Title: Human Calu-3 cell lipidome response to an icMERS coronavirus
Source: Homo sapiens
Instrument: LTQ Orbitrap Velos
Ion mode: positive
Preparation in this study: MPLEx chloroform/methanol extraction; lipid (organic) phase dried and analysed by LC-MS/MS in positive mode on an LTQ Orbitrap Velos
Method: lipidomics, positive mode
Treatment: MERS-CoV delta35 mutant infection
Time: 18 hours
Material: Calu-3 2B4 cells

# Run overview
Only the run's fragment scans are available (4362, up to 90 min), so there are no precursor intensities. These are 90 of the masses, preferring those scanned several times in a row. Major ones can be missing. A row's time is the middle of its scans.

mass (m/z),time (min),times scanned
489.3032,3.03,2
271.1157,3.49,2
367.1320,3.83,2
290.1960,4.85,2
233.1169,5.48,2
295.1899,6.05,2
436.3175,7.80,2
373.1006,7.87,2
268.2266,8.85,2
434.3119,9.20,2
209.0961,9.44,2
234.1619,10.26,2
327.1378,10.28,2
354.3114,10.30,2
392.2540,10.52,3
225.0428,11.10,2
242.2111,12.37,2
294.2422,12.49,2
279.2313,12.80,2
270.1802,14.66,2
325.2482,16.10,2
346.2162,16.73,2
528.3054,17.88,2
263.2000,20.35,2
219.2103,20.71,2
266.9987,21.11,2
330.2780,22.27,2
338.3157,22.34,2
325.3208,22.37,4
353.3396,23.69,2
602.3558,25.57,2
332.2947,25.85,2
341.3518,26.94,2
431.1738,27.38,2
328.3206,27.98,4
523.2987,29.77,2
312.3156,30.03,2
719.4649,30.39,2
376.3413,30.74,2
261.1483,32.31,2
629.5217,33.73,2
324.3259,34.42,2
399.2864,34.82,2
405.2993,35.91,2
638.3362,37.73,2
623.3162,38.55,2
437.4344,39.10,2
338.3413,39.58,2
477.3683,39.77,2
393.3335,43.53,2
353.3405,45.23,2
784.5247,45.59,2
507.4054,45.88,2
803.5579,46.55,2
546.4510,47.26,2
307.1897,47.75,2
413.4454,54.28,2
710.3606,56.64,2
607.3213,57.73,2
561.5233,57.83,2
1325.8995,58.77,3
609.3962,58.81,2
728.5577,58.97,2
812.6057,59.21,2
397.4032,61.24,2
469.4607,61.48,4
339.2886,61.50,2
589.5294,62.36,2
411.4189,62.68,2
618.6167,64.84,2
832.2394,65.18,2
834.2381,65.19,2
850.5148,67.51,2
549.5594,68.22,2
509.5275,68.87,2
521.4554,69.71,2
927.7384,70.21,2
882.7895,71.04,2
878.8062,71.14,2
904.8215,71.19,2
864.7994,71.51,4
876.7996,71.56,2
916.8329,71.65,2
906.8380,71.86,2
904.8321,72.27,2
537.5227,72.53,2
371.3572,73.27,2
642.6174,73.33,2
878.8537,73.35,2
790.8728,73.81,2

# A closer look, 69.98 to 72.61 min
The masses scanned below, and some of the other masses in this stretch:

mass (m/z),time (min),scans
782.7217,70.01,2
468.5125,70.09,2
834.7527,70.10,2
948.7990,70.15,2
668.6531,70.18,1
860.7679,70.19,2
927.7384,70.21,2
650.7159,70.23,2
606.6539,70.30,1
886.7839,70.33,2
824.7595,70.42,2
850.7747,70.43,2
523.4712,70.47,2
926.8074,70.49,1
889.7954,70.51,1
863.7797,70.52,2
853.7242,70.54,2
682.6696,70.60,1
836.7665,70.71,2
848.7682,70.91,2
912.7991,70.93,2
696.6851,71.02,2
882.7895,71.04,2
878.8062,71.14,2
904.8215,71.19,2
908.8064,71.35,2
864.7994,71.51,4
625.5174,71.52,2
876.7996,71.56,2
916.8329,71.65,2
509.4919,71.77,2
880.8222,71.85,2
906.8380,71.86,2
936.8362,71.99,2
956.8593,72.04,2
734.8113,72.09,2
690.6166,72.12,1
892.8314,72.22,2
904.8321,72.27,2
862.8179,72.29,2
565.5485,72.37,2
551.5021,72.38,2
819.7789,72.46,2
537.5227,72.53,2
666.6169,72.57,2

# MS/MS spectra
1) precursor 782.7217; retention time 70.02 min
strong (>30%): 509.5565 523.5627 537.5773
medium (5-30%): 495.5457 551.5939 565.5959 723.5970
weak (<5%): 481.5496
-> Tentative composition C48H96NO6+. A better scan would help confirm this.

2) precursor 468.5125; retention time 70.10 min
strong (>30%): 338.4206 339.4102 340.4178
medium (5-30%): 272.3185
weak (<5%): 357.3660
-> The ion is C31H66NO+. A better scan would help confirm this. Much of the strong signal is not assigned to this ion.

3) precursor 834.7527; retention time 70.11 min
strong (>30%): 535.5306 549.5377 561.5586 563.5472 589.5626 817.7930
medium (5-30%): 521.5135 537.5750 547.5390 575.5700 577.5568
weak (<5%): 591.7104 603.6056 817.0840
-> The ion is C52H100NO6+. A better scan would help confirm this.

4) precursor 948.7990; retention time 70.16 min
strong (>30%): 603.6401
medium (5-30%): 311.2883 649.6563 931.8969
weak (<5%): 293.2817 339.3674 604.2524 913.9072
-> Tentative composition C61H106NO6+.

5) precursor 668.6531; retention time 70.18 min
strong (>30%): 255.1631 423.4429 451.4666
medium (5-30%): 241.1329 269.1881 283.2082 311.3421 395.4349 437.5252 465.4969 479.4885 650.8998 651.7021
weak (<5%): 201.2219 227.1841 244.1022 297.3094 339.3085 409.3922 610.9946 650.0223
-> The ion is C42H86NO4+. A better scan would help confirm this.

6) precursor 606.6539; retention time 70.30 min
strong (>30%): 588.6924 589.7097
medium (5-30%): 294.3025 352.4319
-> Reads as inorganic or metal-containing ion. Estimated probability 0.80.

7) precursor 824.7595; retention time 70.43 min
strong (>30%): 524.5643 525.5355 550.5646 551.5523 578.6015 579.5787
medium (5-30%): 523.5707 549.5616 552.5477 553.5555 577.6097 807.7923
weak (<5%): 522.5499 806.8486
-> Tentative composition C51H100NO6+. The selected precursor is its M+2 isotope peak.

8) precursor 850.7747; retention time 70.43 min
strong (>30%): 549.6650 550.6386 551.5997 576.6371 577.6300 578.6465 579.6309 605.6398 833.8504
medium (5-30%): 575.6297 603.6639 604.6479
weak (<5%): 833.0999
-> Tentative composition C53H102NO6+. The selected precursor is its M+2 isotope peak.

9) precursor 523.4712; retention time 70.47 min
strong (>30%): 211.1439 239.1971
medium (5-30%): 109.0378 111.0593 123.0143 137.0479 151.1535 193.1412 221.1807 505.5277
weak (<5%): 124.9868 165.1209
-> The ion is C33H63O4+. A better scan would help confirm this.

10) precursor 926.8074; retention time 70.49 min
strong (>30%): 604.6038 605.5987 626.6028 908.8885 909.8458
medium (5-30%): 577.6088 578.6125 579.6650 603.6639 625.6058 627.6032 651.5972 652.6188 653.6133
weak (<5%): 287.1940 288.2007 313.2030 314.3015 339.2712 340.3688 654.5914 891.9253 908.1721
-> Tentative composition C59H106NO6+. The selected precursor is its M+2 isotope peak.

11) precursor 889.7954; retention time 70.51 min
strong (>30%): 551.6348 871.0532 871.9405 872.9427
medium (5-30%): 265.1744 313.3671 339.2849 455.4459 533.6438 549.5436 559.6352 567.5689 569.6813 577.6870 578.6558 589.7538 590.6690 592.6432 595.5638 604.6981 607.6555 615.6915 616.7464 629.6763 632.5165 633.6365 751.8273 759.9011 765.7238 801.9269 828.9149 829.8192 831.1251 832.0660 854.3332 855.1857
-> Tentative composition C55H105N2O6+. This ion alone may not settle the call.

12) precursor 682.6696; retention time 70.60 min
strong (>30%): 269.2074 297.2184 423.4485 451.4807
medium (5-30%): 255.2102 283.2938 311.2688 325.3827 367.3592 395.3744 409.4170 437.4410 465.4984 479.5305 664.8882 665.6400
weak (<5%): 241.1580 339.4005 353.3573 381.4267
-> Tentative composition C43H88NO4+. Much of the strong signal is not assigned to this ion.

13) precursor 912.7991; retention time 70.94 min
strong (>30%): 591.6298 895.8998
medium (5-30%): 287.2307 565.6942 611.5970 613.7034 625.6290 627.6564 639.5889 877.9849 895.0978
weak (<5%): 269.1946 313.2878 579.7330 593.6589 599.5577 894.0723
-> The ion is C58H106NO6+. Estimated probability 0.92.
Fragment ions: 625.6290 = C44H81O+; 611.5970 = C39H79O4+

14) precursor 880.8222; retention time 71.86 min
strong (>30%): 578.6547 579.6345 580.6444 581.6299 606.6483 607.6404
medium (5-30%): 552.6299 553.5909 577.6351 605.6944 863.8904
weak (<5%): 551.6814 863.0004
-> The ion is C55H108NO6+. The selected precursor is its M+2 isotope peak.

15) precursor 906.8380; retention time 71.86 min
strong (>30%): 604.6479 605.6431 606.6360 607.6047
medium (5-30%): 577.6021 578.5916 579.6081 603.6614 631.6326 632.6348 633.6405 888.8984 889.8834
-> The ion is C57H110NO6+. The selected precursor is its M+2 isotope peak.

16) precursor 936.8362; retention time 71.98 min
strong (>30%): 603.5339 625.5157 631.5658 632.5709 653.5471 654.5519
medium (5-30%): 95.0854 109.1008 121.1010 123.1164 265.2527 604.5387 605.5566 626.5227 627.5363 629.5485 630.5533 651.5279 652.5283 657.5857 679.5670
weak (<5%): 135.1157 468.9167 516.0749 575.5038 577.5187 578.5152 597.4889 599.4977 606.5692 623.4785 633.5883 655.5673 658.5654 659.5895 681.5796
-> Tentative composition C61H110NO5+.

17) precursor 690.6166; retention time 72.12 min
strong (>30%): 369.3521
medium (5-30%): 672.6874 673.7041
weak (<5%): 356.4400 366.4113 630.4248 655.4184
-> Level 3: CE 20:4 | C47H76O2 | [M+NH4]+.
Fragment ions: 369.3521 = C27H45+

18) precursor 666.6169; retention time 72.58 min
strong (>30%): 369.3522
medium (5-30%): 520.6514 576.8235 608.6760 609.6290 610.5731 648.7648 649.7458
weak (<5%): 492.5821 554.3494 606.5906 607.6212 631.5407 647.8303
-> [M+NH4]+ of CE 18:2, C45H76O2 (rule-based lipid annotation).
Fragment ions: 369.3522 = C27H45+

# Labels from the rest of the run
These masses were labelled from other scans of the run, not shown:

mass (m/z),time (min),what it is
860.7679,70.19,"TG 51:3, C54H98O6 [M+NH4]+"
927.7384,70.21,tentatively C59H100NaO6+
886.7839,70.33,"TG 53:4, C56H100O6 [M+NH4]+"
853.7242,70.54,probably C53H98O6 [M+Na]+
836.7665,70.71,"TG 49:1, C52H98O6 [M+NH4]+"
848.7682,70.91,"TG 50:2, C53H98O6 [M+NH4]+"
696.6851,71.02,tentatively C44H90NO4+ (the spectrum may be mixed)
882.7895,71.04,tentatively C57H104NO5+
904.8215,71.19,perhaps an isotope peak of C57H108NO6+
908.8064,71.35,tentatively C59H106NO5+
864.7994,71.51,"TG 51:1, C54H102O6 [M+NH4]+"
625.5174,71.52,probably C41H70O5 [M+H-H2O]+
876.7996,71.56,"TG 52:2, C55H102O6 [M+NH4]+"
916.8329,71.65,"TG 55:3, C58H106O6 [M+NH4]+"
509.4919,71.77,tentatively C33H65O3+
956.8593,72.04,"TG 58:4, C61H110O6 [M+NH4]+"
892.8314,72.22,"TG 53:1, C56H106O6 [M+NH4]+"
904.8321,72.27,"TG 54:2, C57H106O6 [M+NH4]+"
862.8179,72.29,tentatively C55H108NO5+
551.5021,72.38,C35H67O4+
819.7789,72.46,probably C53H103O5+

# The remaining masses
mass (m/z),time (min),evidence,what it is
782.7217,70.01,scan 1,tentatively C48H96NO6+
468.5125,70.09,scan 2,probably C31H66NO+ (the spectrum may be mixed)
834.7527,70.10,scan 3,probably C52H100NO6+
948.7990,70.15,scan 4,tentatively C61H106NO6+
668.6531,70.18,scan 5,probably C42H86NO4+
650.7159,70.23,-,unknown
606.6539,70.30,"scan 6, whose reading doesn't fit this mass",unknown
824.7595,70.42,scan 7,perhaps an isotope peak of C51H100NO6+
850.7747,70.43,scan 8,perhaps an isotope peak of C53H102NO6+
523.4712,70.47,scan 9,probably C33H63O4+
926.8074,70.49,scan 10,perhaps an isotope peak of C59H106NO6+
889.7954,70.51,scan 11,tentatively C55H105N2O6+
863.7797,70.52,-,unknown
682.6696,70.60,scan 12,tentatively C43H88NO4+ (the spectrum may be mixed)
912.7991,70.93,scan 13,C58H106NO6+
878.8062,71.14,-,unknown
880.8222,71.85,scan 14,perhaps an isotope peak of C55H108NO6+
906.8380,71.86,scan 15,perhaps an isotope peak of C57H110NO6+
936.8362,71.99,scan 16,tentatively C61H110NO5+
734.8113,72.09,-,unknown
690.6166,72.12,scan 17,"CE 20:4, C47H76O2 [M+NH4]+"
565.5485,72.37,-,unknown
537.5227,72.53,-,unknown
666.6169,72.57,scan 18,"CE 18:2, C45H76O2 [M+NH4]+"